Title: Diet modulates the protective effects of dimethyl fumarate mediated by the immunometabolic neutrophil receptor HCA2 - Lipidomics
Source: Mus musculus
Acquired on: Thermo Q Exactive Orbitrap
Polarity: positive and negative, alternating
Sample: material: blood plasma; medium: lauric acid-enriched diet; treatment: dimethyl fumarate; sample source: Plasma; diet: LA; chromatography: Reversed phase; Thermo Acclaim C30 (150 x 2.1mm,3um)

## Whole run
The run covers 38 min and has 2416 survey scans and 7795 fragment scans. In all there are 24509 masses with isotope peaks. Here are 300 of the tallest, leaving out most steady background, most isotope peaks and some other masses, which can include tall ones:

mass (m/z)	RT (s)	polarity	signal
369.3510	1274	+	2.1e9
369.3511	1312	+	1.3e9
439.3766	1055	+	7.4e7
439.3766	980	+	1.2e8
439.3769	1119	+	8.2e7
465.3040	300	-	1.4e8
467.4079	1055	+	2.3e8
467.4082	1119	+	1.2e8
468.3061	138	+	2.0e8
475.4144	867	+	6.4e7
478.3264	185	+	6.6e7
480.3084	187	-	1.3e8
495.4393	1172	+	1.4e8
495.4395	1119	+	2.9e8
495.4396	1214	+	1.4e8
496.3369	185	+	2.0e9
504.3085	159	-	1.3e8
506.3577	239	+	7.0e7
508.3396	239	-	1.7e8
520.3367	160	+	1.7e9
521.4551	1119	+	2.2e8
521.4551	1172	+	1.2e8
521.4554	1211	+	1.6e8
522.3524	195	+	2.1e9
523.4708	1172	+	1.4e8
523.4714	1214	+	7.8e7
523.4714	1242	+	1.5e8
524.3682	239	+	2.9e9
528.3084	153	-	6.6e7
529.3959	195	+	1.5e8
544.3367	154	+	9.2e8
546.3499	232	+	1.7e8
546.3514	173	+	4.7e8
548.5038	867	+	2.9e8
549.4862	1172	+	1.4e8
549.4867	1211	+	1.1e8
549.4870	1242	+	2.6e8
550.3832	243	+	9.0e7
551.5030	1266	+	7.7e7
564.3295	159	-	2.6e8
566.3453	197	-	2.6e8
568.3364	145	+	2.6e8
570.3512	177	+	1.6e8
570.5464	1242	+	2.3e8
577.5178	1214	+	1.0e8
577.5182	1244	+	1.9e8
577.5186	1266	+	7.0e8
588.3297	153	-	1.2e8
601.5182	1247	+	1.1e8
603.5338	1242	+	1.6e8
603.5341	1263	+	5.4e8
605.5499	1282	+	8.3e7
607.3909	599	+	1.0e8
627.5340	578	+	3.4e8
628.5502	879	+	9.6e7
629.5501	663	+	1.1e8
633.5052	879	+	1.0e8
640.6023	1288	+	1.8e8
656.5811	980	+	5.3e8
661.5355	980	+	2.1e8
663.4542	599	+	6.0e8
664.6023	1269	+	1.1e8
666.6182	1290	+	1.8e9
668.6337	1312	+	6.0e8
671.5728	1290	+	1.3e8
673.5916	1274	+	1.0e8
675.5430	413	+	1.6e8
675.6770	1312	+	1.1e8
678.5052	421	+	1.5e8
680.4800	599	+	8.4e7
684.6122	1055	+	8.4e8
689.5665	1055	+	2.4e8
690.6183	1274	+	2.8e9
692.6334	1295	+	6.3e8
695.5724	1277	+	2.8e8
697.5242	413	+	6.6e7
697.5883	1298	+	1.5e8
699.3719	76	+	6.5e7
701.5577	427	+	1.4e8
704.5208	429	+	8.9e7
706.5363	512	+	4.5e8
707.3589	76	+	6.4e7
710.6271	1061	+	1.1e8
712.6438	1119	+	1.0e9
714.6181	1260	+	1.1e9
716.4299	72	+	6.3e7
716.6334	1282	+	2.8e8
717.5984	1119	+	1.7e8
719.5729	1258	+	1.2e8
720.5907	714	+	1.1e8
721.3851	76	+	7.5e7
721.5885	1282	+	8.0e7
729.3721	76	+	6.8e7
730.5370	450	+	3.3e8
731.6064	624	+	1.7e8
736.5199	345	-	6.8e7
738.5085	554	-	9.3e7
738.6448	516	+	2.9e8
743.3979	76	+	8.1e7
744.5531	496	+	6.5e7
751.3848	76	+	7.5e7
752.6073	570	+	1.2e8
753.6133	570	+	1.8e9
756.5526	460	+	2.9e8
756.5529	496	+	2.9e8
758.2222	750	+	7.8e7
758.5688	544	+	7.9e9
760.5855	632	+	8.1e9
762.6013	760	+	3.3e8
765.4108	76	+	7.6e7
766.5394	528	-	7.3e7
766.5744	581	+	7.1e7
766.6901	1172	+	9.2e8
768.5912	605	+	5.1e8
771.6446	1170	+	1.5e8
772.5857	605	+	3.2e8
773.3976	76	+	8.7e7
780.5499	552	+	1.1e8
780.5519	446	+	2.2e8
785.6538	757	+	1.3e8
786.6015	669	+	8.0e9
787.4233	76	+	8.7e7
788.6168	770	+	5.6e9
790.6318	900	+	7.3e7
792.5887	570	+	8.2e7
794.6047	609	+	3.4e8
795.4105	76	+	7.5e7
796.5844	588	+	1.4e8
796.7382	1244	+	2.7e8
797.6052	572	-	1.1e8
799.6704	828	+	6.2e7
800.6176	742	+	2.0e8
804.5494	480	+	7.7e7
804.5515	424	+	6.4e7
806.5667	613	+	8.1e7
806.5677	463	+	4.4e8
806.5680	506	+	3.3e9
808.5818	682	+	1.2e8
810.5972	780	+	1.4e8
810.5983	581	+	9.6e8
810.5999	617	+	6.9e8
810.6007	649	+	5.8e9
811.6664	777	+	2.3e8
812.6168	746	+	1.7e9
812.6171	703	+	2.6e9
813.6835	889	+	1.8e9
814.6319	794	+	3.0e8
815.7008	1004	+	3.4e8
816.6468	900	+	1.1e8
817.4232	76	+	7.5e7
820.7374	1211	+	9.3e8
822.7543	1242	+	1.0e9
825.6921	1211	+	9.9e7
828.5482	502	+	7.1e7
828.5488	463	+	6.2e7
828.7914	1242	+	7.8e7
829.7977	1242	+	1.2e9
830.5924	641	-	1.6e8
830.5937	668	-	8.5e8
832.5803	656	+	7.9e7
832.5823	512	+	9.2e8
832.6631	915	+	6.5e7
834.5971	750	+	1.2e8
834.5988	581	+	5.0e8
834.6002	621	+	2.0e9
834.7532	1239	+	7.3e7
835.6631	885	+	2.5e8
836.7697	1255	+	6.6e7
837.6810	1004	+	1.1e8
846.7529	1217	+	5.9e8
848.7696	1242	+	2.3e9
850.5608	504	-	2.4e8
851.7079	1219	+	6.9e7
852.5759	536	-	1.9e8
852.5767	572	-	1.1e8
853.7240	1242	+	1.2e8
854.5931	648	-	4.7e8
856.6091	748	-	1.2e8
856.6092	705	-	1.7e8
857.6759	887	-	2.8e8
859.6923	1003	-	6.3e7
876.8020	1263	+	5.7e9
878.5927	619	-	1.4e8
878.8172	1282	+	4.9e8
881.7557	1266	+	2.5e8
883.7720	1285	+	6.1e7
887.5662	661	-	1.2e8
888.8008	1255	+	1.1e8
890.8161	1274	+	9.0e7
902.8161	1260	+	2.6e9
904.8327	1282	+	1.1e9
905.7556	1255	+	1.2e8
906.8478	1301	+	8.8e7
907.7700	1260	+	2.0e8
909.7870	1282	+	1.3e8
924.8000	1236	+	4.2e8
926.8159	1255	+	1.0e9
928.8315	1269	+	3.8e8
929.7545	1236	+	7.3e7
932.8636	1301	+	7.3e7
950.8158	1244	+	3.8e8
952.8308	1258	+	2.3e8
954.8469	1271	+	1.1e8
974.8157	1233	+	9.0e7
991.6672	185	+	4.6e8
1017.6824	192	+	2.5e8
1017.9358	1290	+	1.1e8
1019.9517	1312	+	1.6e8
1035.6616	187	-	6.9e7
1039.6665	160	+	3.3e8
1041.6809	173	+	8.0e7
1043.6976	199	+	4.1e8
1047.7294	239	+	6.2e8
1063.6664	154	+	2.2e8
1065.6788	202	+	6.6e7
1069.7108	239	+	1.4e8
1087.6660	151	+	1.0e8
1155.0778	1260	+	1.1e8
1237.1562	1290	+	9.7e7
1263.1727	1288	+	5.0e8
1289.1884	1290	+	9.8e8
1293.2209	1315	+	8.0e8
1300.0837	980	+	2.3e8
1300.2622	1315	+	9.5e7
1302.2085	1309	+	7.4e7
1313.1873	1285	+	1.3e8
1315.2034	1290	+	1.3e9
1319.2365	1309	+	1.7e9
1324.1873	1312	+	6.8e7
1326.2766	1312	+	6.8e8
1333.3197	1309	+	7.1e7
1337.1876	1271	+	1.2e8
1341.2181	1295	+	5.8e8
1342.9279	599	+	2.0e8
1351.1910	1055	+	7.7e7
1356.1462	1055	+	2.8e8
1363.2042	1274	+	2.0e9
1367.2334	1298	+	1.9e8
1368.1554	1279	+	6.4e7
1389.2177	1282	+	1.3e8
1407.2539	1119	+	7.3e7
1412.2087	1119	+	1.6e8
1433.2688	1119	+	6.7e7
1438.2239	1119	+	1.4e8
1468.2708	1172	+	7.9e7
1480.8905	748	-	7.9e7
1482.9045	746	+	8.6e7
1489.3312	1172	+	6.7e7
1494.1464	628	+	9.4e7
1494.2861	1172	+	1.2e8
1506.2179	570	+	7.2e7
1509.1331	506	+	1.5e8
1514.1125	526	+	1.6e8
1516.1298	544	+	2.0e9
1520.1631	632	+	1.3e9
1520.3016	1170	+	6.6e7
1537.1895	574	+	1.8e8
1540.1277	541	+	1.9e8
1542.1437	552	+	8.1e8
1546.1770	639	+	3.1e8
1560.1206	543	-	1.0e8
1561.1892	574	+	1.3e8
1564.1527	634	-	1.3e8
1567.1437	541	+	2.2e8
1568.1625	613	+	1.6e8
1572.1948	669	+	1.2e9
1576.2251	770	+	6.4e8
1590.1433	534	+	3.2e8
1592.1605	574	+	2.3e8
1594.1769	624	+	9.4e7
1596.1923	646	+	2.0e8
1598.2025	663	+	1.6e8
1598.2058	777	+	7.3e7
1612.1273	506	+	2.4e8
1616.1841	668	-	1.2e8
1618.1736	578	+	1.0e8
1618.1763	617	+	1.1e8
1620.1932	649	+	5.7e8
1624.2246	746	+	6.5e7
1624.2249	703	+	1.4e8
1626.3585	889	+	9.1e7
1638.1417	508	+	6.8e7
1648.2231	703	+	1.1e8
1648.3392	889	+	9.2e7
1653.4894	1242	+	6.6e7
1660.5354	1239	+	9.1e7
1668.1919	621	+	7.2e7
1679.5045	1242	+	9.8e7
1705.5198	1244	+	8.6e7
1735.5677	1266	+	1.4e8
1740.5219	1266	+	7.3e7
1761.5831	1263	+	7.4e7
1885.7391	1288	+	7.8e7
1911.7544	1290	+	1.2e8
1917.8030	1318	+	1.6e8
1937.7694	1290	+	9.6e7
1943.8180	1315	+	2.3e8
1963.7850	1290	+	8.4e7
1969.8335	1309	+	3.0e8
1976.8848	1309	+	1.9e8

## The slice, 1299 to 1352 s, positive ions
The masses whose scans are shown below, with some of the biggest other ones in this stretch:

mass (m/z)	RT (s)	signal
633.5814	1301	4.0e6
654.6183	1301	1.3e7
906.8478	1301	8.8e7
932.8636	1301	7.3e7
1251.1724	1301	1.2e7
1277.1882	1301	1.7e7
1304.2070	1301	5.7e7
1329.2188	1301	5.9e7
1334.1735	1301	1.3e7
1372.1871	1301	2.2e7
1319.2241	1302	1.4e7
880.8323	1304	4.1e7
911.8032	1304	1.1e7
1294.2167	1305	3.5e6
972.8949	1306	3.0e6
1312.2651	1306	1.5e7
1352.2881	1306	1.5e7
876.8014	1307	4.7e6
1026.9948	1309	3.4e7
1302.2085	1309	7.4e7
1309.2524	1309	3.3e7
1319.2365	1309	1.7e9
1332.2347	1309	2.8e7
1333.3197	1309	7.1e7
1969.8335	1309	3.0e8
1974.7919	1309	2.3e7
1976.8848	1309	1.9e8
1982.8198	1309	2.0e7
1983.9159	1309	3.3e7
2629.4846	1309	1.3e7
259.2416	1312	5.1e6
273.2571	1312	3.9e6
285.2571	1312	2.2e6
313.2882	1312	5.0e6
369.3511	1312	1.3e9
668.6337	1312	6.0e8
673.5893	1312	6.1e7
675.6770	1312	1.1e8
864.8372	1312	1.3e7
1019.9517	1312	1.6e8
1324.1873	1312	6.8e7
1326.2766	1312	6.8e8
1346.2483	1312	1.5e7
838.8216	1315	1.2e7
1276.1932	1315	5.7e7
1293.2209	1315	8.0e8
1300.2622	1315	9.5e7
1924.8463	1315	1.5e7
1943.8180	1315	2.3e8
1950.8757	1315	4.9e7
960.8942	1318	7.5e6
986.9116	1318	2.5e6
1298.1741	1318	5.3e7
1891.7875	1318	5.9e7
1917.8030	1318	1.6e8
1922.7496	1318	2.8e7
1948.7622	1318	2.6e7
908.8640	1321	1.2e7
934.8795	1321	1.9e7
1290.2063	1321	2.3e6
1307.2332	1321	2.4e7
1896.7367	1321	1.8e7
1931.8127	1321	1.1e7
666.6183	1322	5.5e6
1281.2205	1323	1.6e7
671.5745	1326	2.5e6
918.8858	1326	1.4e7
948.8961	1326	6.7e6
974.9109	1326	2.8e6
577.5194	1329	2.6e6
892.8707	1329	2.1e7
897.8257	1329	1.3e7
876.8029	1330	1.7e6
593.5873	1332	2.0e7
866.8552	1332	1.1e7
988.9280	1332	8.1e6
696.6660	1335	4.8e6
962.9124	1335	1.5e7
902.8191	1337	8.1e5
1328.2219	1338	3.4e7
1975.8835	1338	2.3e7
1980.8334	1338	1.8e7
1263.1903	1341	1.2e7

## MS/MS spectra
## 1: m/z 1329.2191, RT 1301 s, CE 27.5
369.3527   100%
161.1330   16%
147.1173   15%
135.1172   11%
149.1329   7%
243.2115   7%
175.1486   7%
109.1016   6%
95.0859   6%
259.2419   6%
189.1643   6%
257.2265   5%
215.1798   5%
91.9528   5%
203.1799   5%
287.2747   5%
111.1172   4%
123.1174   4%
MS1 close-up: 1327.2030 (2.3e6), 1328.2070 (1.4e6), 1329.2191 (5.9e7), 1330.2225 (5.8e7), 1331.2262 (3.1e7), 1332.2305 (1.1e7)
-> Low-mass fragments fit 161.1330 C12H17+, 149.1329 C11H17+, 147.1173 C11H15+, 135.1172 C10H15+, 109.1016 C8H13+, 95.0859 C7H11+. No confident formula. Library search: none.

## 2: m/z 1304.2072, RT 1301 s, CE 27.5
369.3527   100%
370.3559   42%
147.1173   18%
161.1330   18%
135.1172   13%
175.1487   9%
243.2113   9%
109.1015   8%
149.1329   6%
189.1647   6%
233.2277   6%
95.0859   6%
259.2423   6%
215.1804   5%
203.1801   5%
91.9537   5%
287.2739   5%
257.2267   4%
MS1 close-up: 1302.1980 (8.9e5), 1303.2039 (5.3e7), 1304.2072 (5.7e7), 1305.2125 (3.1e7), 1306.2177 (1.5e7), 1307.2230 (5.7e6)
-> Low-mass fragments fit 161.1330 C12H17+, 149.1329 C11H17+, 147.1173 C11H15+, 135.1172 C10H15+, 109.1015 C8H13+, 95.0859 C7H11+. No confident formula. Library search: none.

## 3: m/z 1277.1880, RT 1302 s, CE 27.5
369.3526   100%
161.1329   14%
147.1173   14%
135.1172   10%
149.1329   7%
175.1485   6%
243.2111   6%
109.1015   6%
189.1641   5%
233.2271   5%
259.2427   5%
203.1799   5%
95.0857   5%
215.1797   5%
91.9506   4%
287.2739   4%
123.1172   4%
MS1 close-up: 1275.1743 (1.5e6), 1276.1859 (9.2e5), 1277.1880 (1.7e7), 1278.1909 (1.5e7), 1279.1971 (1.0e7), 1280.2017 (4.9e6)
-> Low-mass fragments fit 161.1329 C12H17+, 149.1329 C11H17+, 147.1173 C11H15+, 135.1172 C10H15+, 109.1015 C8H13+. No confident formula. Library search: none.

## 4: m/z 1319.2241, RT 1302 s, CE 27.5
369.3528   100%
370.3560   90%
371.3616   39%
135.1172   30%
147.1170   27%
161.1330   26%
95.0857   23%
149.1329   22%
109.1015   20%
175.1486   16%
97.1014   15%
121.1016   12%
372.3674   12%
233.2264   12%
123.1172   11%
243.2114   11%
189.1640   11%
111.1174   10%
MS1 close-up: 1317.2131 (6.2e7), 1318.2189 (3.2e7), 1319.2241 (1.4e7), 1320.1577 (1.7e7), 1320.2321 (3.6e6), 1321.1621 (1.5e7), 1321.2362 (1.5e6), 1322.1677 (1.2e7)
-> A weak lead: CE 18:1, C45H78O2, [2M+NH4]+. This ion alone may not settle the call.
Peaks: 95.0857 C7H11+; 97.1014 C7H13+; 109.1015 C8H13+; 111.1174 C8H15+; 121.1016 C9H13+; 123.1172 C9H15+; 135.1172 C10H15+; 147.1170 C11H15+; 149.1329 C11H17+; 161.1330 C12H17+; 175.1486 C13H19+; 189.1640 C14H21+; 233.2264 C17H29+; 243.2114 C18H27+; 369.3528 C27H45+

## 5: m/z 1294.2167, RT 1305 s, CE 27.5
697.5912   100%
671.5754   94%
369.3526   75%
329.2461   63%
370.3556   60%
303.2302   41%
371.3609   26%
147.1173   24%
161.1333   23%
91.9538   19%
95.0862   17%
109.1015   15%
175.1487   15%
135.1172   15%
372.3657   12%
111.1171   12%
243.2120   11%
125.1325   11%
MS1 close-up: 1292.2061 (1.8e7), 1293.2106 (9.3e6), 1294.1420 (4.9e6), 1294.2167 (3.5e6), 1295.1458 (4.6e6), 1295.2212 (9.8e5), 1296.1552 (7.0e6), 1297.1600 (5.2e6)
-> Low-mass fragments fit 161.1333 C12H17+, 147.1173 C11H15+, 135.1172 C10H15+, 125.1325 C9H17+, 111.1171 C8H15+, 109.1015 C8H13+, 95.0862 C7H11+. No confident formula. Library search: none. The spectrum may be mixed.

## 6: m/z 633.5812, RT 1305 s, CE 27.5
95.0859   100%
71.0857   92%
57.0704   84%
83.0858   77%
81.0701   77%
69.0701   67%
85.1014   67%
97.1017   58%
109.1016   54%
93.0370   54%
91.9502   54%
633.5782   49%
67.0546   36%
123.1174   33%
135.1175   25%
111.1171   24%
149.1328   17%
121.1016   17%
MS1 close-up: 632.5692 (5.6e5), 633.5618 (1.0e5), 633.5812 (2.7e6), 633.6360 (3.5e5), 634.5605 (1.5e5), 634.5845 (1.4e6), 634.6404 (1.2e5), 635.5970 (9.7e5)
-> The ion is C41H77O4+. Class: Glycerolipids.
Peaks: 57.0704 C4H9+; 67.0546 C5H7+; 69.0701 C5H9+; 71.0857 C5H11+; 81.0701 C6H9+; 83.0858 C6H11+; 85.1014 C6H13+; 95.0859 C7H11+; 97.1017 C7H13+; 109.1016 C8H13+; 111.1171 C8H15+; 121.1016 C9H13+; 123.1174 C9H15+; 135.1175 C10H15+; 149.1328 C11H17+; 633.5782 C41H77O4+ precursor

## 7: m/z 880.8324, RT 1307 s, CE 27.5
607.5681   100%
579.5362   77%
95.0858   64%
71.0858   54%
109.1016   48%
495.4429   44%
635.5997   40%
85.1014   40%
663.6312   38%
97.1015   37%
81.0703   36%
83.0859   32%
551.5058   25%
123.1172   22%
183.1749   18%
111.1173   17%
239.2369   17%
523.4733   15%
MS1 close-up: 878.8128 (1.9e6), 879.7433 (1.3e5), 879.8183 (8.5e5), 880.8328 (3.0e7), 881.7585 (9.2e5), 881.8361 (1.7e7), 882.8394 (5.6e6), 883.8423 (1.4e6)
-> triacylglycerol; TG 52:0; C55H106O6; [M+NH4]+. Sum composition; the individual chains are not resolved.
Peaks: 71.0858 C5H11+; 81.0703 C6H9+; 83.0859 C6H11+; 85.1014 C6H13+; 95.0858 C7H11+; 97.1015 C7H13+; 109.1016 C8H13+; 111.1173 C8H15+; 123.1172 C9H15+; 183.1749 C12H23O+; 239.2369 C16H31O+; 495.4429 C31H59O4+; 523.4733 C33H63O4+; 551.5058 C35H67O4+; 579.5362 C37H71O4+; 607.5681 C39H75O4+; 635.5997 C41H79O4+; 663.6312 C43H83O4+

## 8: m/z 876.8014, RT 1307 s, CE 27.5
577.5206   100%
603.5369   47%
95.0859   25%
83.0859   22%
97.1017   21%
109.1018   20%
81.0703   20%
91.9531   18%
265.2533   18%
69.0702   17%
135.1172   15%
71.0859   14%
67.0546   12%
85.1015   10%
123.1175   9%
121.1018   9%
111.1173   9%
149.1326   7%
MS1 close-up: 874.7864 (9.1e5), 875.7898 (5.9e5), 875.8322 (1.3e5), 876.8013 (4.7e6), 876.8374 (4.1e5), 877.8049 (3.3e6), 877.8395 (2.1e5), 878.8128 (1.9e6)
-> triacylglycerol; TG 52:2; C55H102O6; [M+NH4]+. Only the total of carbons and double bonds is known.
Peaks: 67.0546 C5H7+; 69.0702 C5H9+; 71.0859 C5H11+; 81.0703 C6H9+; 83.0859 C6H11+; 85.1015 C6H13+; 95.0859 C7H11+; 97.1017 C7H13+; 109.1018 C8H13+; 111.1173 C8H15+; 121.1018 C9H13+; 123.1175 C9H15+; 135.1172 C10H15+; 149.1326 C11H17+; 265.2533 C18H33O+; 577.5206 C37H69O4+; 603.5369 C39H71O4+

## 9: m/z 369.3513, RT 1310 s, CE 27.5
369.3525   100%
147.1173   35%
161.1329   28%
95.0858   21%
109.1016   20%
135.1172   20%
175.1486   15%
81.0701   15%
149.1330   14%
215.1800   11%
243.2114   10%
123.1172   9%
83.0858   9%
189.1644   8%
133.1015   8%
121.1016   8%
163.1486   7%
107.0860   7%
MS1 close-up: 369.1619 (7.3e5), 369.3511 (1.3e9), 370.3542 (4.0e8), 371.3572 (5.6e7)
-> The ion is C27H45+. Class: Steroids and steroid derivatives.
Peaks: 81.0701 C6H9+; 83.0858 C6H11+; 95.0858 C7H11+; 107.0860 C8H11+; 109.1016 C8H13+; 121.1016 C9H13+; 123.1172 C9H15+; 133.1015 C10H13+; 135.1172 C10H15+; 147.1173 C11H15+; 149.1330 C11H17+; 161.1329 C12H17+; 163.1486 C12H19+; 175.1486 C13H19+; 189.1644 C14H21+; 215.1800 C16H23+; 243.2114 C18H27+; 369.3525 C27H45+ precursor

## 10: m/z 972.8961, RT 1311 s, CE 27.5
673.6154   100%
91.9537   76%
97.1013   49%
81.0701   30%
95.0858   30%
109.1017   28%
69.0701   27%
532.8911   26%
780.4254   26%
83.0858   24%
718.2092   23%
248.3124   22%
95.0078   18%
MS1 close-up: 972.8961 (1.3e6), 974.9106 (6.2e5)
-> Tentative composition C62H118NO6+.
Peaks: 69.0701 C5H9+; 81.0701 C6H9+; 83.0858 C6H11+; 95.0858 C7H11+; 97.1013 C7H13+; 109.1017 C8H13+; 673.6154 C44H81O4+

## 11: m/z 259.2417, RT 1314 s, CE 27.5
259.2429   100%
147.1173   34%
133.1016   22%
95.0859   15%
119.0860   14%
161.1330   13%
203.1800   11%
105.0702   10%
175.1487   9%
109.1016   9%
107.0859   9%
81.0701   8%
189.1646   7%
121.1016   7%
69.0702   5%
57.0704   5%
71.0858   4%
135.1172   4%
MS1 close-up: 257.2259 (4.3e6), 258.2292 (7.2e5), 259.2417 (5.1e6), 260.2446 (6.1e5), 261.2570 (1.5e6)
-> The ion is C19H31+.
Peaks: 57.0704 C4H9+; 69.0702 C5H9+; 71.0858 C5H11+; 81.0701 C6H9+; 95.0859 C7H11+; 105.0702 C8H9+; 107.0859 C8H11+; 109.1016 C8H13+; 119.0860 C9H11+; 121.1016 C9H13+; 133.1016 C10H13+; 135.1172 C10H15+; 147.1173 C11H15+; 161.1330 C12H17+ loss of C7H14; 175.1487 C13H19+ loss of C6H12; 189.1646 C14H21+ loss of C5H10; 203.1800 C15H23+ loss of C4H8; 259.2429 C19H31+ precursor

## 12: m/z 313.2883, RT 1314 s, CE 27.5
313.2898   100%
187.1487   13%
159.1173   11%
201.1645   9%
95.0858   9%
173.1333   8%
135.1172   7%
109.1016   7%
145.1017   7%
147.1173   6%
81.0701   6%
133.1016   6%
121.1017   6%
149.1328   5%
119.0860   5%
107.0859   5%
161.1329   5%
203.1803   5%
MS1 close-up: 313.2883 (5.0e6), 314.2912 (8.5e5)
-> The ion is C23H37+.
Peaks: 81.0701 C6H9+; 95.0858 C7H11+; 107.0859 C8H11+; 109.1016 C8H13+; 119.0860 C9H11+; 121.1017 C9H13+; 133.1016 C10H13+; 135.1172 C10H15+; 145.1017 C11H13+; 147.1173 C11H15+; 149.1328 C11H17+; 159.1173 C12H15+; 161.1329 C12H17+; 173.1333 C13H17+; 187.1487 C14H19+; 201.1645 C15H21+; 203.1803 C15H23+; 313.2898 C23H37+ precursor

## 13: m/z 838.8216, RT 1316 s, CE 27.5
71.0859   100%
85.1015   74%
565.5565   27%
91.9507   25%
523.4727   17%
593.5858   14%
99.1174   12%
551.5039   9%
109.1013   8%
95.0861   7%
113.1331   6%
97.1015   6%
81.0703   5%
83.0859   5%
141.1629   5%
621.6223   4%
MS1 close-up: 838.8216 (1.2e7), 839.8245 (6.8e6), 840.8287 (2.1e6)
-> Tentative composition C53H108NO5+.
Peaks: 71.0859 C5H11+; 81.0703 C6H9+; 83.0859 C6H11+; 85.1015 C6H13+; 95.0861 C7H11+; 97.1015 C7H13+; 99.1174 C7H15+; 109.1013 C8H13+; 113.1331 C8H17+; 141.1629 C10H21+; 565.5565 C37H73O3+; 593.5858 C39H77O3+; 621.6223 C41H81O3+

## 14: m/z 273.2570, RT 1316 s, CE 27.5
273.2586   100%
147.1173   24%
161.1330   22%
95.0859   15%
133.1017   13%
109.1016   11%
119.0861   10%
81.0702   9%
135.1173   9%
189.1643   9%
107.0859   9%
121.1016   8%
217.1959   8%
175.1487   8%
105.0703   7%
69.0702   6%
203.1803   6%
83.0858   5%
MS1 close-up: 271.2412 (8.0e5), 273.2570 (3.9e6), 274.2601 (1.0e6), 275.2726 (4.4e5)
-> The ion is C20H33+.
Peaks: 69.0702 C5H9+; 81.0702 C6H9+; 83.0858 C6H11+; 95.0859 C7H11+; 105.0703 C8H9+; 107.0859 C8H11+; 109.1016 C8H13+; 119.0861 C9H11+; 121.1016 C9H13+; 133.1017 C10H13+; 135.1173 C10H15+; 147.1173 C11H15+; 161.1330 C12H17+; 175.1487 C13H19+ loss of C7H14; 189.1643 C14H21+ loss of C6H12; 203.1803 C15H23+ loss of C5H10; 217.1959 C16H25+ loss of C4H8; 273.2586 C20H33+ precursor

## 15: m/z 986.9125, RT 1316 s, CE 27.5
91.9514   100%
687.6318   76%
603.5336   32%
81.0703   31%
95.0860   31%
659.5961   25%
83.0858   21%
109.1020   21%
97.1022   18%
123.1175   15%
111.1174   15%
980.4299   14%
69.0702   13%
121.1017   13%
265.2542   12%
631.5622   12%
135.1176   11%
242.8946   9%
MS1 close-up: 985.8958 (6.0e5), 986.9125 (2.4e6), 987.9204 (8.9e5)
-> triacylglycerol; TG 60:3; C63H116O6; [M+NH4]+.
Peaks: 69.0702 C5H9+; 81.0703 C6H9+; 83.0858 C6H11+; 95.0860 C7H11+; 97.1022 C7H13+; 109.1020 C8H13+; 111.1174 C8H15+; 121.1017 C9H13+; 123.1175 C9H15+; 135.1176 C10H15+; 265.2542 C18H33O+; 603.5336 C39H71O4+; 659.5961 C43H79O4+; 687.6318 C45H83O4+

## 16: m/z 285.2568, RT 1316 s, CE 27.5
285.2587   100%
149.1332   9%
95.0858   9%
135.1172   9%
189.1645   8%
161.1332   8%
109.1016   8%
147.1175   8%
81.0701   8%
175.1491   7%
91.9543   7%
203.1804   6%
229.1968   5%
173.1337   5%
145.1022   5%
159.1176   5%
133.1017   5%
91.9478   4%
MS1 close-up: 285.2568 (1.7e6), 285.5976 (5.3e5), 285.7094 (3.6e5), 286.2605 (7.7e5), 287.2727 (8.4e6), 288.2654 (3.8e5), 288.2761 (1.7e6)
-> The ion is C21H33+. Class: Steroids and steroid derivatives.
Peaks: 81.0701 C6H9+; 95.0858 C7H11+; 109.1016 C8H13+; 133.1017 C10H13+; 135.1172 C10H15+; 145.1022 C11H13+; 147.1175 C11H15+; 149.1332 C11H17+; 159.1176 C12H15+; 161.1332 C12H17+; 173.1337 C13H17+; 175.1491 C13H19+; 189.1645 C14H21+ loss of C7H12; 203.1804 C15H23+ loss of C6H10; 229.1968 C17H25+ loss of C4H8; 285.2587 C21H33+ precursor
Possible structures (probability): 0.44 pregnanediol, CC(O)C1CCC2C3CCC4CC(O)CCC4(C)C3CCC12C as [M+H-2H2O]+; 0.04 5alpha-pregnene-3beta-ol, C=CC1CCC2C3CCC4CC(O)CCC4(C)C3CCC12C as [M+H-H2O]+; 0.52 none of these

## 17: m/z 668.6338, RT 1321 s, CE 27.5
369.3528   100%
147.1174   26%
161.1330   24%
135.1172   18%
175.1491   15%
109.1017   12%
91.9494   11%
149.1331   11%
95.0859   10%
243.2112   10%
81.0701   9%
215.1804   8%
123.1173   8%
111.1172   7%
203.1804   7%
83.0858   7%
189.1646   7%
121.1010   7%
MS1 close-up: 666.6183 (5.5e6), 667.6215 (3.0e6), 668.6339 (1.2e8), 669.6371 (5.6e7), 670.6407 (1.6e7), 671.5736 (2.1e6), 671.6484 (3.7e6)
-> CE 18:1, C45H78O2, [M+NH4]+; cholesteryl ester by its class-specific fragments.
Peaks: 81.0701 C6H9+; 83.0858 C6H11+; 95.0859 C7H11+; 109.1017 C8H13+; 111.1172 C8H15+; 121.1010 C9H13+; 123.1173 C9H15+; 135.1172 C10H15+; 147.1174 C11H15+; 149.1331 C11H17+; 161.1330 C12H17+; 175.1491 C13H19+; 189.1646 C14H21+; 203.1804 C15H23+; 215.1804 C16H23+; 243.2112 C18H27+; 369.3528 C27H45+

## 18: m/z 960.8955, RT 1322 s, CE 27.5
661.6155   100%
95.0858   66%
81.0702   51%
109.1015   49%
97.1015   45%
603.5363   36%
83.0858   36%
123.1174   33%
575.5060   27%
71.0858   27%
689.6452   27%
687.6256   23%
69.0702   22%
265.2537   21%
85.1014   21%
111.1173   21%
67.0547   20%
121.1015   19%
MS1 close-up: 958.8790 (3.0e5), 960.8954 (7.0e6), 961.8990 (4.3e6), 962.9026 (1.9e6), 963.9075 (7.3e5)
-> [M+NH4]+ of TG 58:2, C61H114O6 (rule-based lipid annotation). Sum composition; the individual chains are not resolved.
Peaks: 67.0547 C5H7+; 69.0702 C5H9+; 71.0858 C5H11+; 81.0702 C6H9+; 83.0858 C6H11+; 85.1014 C6H13+; 95.0858 C7H11+; 97.1015 C7H13+; 109.1015 C8H13+; 111.1173 C8H15+; 121.1015 C9H13+; 123.1174 C9H15+; 265.2537 C18H33O+; 575.5060 C37H67O4+; 603.5363 C39H71O4+; 661.6155 C43H81O4+; 687.6256 C45H83O4+; 689.6452 C45H85O4+

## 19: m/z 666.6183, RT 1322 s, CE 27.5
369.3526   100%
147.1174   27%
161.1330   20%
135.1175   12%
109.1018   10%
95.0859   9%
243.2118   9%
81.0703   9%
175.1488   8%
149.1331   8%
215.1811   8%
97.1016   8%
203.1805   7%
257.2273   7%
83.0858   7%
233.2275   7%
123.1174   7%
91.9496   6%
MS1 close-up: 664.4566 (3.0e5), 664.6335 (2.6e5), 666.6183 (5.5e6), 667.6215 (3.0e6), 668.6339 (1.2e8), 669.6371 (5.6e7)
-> Lipid: CE 18:2 (C45H76O2, [M+NH4]+).
Peaks: 81.0703 C6H9+; 83.0858 C6H11+; 95.0859 C7H11+; 97.1016 C7H13+; 109.1018 C8H13+; 123.1174 C9H15+; 135.1175 C10H15+; 147.1174 C11H15+; 149.1331 C11H17+; 161.1330 C12H17+; 175.1488 C13H19+; 203.1805 C15H23+; 215.1811 C16H23+; 233.2275 C17H29+; 243.2118 C18H27+; 257.2273 C19H29+; 369.3526 C27H45+

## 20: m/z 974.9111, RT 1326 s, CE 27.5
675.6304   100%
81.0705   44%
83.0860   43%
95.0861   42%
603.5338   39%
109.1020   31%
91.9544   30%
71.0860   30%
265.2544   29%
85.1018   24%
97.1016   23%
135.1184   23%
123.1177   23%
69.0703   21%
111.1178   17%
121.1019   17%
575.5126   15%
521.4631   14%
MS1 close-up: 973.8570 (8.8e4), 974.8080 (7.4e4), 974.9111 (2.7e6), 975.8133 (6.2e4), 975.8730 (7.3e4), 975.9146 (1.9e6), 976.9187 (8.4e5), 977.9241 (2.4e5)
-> Level 3: TG 59:2 | C62H116O6 | [M+NH4]+.
Peaks: 69.0703 C5H9+; 71.0860 C5H11+; 81.0705 C6H9+; 83.0860 C6H11+; 85.1018 C6H13+; 95.0861 C7H11+; 97.1016 C7H13+; 109.1020 C8H13+; 111.1178 C8H15+; 121.1019 C9H13+; 123.1177 C9H15+; 135.1184 C10H15+; 265.2544 C18H33O+; 603.5338 C39H71O4+; 675.6304 C44H83O4+

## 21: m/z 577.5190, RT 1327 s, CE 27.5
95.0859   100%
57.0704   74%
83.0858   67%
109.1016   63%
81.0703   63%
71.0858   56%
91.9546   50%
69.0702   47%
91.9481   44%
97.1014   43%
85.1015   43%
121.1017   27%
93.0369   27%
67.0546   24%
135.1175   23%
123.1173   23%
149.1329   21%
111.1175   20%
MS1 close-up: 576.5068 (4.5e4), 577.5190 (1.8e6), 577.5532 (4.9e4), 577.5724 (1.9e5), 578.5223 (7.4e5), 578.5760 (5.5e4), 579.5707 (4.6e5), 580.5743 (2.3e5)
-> The ion is C37H69O4+. Class: Glycerolipids.
Peaks: 57.0704 C4H9+; 67.0546 C5H7+; 69.0702 C5H9+; 71.0858 C5H11+; 81.0703 C6H9+; 83.0858 C6H11+; 85.1015 C6H13+; 95.0859 C7H11+; 97.1014 C7H13+; 109.1016 C8H13+; 111.1175 C8H15+; 121.1017 C9H13+; 123.1173 C9H15+; 135.1175 C10H15+; 149.1329 C11H17+

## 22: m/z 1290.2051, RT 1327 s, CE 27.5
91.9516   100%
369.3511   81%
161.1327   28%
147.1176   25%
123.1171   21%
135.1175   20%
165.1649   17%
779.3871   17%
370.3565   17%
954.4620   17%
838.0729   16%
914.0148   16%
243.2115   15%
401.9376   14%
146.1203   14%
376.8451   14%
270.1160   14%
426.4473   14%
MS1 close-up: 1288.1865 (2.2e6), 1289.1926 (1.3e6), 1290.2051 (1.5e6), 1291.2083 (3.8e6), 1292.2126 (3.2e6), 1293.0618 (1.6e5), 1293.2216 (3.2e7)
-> Low-mass fragments fit 165.1649 C12H21+, 147.1176 C11H15+, 135.1175 C10H15+, 123.1171 C9H15+. No confident formula. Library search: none.

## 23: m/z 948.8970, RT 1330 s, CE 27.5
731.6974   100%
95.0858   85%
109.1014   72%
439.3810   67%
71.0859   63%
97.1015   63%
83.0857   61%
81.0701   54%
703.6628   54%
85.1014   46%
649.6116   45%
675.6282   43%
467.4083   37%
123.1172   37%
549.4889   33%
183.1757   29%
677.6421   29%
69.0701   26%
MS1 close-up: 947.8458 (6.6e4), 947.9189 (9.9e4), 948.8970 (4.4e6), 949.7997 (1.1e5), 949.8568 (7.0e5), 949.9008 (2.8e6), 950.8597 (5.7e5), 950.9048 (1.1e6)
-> Level 3: TG 57:1 | C60H114O6 | [M+NH4]+. Sum composition; the individual chains are not resolved.
Peaks: 69.0701 C5H9+; 71.0859 C5H11+; 81.0701 C6H9+; 83.0857 C6H11+; 85.1014 C6H13+; 95.0858 C7H11+; 97.1015 C7H13+; 109.1014 C8H13+; 123.1172 C9H15+; 183.1757 C12H23O+; 439.3810 C27H51O4+; 467.4083 C29H55O4+; 549.4889 C35H65O4+; 649.6116 C42H81O4+; 675.6282 C44H83O4+; 677.6421 C44H85O4+; 703.6628 C46H87O4+; 731.6974 C48H91O4+

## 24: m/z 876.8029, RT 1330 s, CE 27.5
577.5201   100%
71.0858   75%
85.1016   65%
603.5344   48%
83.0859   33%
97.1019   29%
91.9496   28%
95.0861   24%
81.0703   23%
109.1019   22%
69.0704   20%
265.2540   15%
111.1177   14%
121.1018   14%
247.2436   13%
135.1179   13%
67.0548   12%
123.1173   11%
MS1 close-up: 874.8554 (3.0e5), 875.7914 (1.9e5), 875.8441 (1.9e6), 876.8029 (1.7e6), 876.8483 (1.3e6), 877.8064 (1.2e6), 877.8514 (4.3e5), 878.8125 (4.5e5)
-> Level 3: TG 52:2 | C55H102O6 | [M+NH4]+. Only the total of carbons and double bonds is known.
Peaks: 67.0548 C5H7+; 69.0704 C5H9+; 71.0858 C5H11+; 81.0703 C6H9+; 83.0859 C6H11+; 85.1016 C6H13+; 95.0861 C7H11+; 97.1019 C7H13+; 109.1019 C8H13+; 111.1177 C8H15+; 121.1018 C9H13+; 123.1173 C9H15+; 135.1179 C10H15+; 247.2436 C18H31+; 265.2540 C18H33O+; 577.5201 C37H69O4+; 603.5344 C39H71O4+

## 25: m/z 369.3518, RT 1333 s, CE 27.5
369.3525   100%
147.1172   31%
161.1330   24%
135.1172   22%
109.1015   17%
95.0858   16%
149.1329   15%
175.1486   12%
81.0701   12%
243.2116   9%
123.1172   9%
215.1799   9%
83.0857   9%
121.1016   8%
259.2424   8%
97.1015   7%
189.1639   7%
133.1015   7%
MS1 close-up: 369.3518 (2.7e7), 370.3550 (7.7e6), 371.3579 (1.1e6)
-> The ion is C27H45+. Class: Steroids and steroid derivatives.
Peaks: 81.0701 C6H9+; 83.0857 C6H11+; 95.0858 C7H11+; 97.1015 C7H13+; 109.1015 C8H13+; 121.1016 C9H13+; 123.1172 C9H15+; 133.1015 C10H13+; 135.1172 C10H15+; 147.1172 C11H15+; 149.1329 C11H17+; 161.1330 C12H17+; 175.1486 C13H19+; 189.1639 C14H21+; 215.1799 C16H23+; 243.2116 C18H27+; 259.2424 C19H31+; 369.3525 C27H45+ precursor

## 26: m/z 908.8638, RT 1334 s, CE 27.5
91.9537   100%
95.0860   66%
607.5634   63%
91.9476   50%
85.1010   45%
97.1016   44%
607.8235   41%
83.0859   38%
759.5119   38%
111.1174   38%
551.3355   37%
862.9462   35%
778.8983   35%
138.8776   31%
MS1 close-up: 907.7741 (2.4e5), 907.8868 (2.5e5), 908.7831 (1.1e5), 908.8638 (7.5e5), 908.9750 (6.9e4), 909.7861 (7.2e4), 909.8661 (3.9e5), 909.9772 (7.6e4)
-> triacylglycerol; TG 54:0; C57H110O6; [M+NH4]+. Sum composition; the individual chains are not resolved.
Peaks: 83.0859 C6H11+; 85.1010 C6H13+; 95.0860 C7H11+; 97.1016 C7H13+; 111.1174 C8H15+; 607.5634 C39H75O4+

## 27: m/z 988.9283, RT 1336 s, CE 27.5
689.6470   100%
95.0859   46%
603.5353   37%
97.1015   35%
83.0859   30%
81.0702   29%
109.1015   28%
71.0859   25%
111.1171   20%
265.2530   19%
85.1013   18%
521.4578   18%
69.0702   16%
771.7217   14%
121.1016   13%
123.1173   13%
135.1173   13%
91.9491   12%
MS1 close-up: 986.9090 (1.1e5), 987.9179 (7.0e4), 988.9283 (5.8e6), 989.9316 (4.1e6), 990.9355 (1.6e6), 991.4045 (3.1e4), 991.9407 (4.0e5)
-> triacylglycerol; TG 60:2; C63H118O6; [M+NH4]+.
Peaks: 69.0702 C5H9+; 71.0859 C5H11+; 81.0702 C6H9+; 83.0859 C6H11+; 85.1013 C6H13+; 95.0859 C7H11+; 97.1015 C7H13+; 109.1015 C8H13+; 111.1171 C8H15+; 121.1016 C9H13+; 123.1173 C9H15+; 135.1173 C10H15+; 265.2530 C18H33O+; 603.5353 C39H71O4+; 689.6470 C45H85O4+; 771.7217 C51H95O4+

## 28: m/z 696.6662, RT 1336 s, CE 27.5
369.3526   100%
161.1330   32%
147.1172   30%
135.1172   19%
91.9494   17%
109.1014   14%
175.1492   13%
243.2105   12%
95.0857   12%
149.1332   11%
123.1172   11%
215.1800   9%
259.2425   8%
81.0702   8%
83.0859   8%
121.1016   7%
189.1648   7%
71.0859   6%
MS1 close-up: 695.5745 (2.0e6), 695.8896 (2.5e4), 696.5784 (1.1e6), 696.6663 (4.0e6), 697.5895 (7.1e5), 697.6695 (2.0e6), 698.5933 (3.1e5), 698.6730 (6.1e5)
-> [M+NH4]+ of CE 20:1, C47H82O2 (rule-based lipid annotation). Double-bond position and branching are not determined.
Peaks: 71.0859 C5H11+; 81.0702 C6H9+; 83.0859 C6H11+; 95.0857 C7H11+; 109.1014 C8H13+; 121.1016 C9H13+; 123.1172 C9H15+; 135.1172 C10H15+; 147.1172 C11H15+; 149.1332 C11H17+; 161.1330 C12H17+; 175.1492 C13H19+; 189.1648 C14H21+; 215.1800 C16H23+; 243.2105 C18H27+; 259.2425 C19H31+; 369.3526 C27H45+

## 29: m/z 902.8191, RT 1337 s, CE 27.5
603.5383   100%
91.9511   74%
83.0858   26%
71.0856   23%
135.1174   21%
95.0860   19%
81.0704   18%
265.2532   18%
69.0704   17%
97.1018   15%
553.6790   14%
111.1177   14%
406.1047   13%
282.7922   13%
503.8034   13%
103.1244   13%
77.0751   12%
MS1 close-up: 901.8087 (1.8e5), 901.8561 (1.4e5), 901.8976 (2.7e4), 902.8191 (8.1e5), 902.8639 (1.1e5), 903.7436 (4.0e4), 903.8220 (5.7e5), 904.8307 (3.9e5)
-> [M+NH4]+ of TG 54:3, C57H104O6 (rule-based lipid annotation). Only the total of carbons and double bonds is known.
Peaks: 69.0704 C5H9+; 71.0856 C5H11+; 81.0704 C6H9+; 83.0858 C6H11+; 95.0860 C7H11+; 97.1018 C7H13+; 111.1177 C8H15+; 135.1174 C10H15+; 265.2532 C18H33O+; 603.5383 C39H71O4+

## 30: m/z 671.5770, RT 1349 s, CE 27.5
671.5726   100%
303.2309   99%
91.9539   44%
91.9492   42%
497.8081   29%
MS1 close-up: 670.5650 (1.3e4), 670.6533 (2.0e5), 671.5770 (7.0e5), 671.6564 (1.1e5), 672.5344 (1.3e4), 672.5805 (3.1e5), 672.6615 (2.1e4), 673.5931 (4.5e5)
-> Tentative composition C45H76NaO2+. This ion alone may not settle the call.

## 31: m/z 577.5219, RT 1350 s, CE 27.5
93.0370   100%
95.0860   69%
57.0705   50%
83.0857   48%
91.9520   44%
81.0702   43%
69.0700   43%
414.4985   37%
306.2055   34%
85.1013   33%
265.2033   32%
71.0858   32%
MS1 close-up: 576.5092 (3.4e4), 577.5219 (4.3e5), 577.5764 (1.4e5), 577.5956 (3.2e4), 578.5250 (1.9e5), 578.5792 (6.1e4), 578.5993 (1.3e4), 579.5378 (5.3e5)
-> Tentative composition C37H69O4+. Class: Glycerolipids. This scan alone may not settle the call.
Peaks: 57.0705 C4H9+; 69.0700 C5H9+; 71.0858 C5H11+; 81.0702 C6H9+; 83.0857 C6H11+; 85.1013 C6H13+; 95.0860 C7H11+

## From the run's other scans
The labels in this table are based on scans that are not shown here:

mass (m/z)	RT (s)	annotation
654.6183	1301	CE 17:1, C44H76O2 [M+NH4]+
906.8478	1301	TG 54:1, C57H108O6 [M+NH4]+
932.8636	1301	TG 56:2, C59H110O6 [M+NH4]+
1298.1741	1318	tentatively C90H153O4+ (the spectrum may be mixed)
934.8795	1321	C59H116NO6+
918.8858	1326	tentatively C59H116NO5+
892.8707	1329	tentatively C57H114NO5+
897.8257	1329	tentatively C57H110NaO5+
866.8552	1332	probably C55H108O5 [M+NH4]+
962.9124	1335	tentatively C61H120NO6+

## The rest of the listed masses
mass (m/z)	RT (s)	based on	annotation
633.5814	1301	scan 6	C41H77O4+
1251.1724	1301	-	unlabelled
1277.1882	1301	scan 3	unlabelled
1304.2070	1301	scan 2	unlabelled
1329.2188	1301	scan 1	unlabelled
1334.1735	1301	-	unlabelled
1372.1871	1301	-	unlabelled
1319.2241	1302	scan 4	tentatively CE 18:1, C45H78O2 [2M+NH4]+
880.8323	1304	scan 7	TG 52:0, C55H106O6 [M+NH4]+
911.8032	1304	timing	probably [M+Na]+ of the molecule that gives 906.8478 (TG 54:1)
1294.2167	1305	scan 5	unlabelled
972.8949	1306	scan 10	tentatively C62H118NO6+
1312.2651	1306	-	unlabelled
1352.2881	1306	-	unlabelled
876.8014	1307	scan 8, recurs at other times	TG 52:2, C55H102O6 [M+NH4]+ (perhaps background, or a peak's tail)
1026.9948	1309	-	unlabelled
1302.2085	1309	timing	probably [2M+H]+ of the molecule that gives 668.6337 (CE 18:1)
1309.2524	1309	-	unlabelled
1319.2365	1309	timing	probably [2M+NH4]+ of the molecule that gives 668.6337 (CE 18:1)
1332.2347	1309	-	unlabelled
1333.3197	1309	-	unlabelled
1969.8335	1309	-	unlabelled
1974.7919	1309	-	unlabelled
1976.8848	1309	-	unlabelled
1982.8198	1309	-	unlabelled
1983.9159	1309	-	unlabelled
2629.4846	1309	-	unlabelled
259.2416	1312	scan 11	C19H31+
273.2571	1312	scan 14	C20H33+
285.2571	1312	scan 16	C21H33+
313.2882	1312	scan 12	C23H37+
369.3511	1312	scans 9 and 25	C27H45+
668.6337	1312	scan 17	CE 18:1, C45H78O2 [M+NH4]+
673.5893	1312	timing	probably [M+Na]+ of the molecule that gives 668.6337 (CE 18:1)
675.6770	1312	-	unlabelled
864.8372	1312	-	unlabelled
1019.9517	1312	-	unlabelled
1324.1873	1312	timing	probably [2M+Na]+ of the molecule that gives 668.6337 (CE 18:1)
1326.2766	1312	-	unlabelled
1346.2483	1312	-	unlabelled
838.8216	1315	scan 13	tentatively C53H108NO5+
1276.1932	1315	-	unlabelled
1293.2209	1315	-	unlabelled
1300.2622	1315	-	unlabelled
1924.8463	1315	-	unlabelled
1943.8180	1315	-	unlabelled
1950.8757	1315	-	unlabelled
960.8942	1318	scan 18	TG 58:2, C61H114O6 [M+NH4]+
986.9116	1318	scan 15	TG 60:3, C63H116O6 [M+NH4]+
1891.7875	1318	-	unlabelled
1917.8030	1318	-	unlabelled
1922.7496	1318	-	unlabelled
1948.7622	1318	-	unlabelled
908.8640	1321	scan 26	TG 54:0, C57H110O6 [M+NH4]+
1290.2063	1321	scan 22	unlabelled
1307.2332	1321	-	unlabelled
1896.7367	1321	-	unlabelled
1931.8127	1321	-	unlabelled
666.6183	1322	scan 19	CE 18:2, C45H76O2 [M+NH4]+
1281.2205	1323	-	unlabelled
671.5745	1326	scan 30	tentatively C45H76NaO2+
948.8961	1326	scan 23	TG 57:1, C60H114O6 [M+NH4]+
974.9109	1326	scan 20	TG 59:2, C62H116O6 [M+NH4]+
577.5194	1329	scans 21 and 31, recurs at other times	C37H69O4+ (perhaps background, or a peak's tail)
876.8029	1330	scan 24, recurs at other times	TG 52:2, C55H102O6 [M+NH4]+ (perhaps background, or a peak's tail)
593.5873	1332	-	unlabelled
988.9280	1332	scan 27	TG 60:2, C63H118O6 [M+NH4]+
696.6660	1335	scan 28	CE 20:1, C47H82O2 [M+NH4]+
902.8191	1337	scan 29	TG 54:3, C57H104O6 [M+NH4]+
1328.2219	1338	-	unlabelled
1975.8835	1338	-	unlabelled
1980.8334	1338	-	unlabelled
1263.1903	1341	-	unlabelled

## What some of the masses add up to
- At 1301 s, 2 masses probably come from one molecule, TG 54:1 (C57H108O6): 906.8478 [M+NH4]+ and 911.8032 [M+Na]+.
- At 1312 s, 5 masses probably come from one molecule, CE 18:1 (C45H78O2): 668.6337 [M+NH4]+, 673.5893 [M+Na]+, 1302.2085 [2M+H]+, 1324.1873 [2M+Na]+ and 1319.2365 [2M+NH4]+.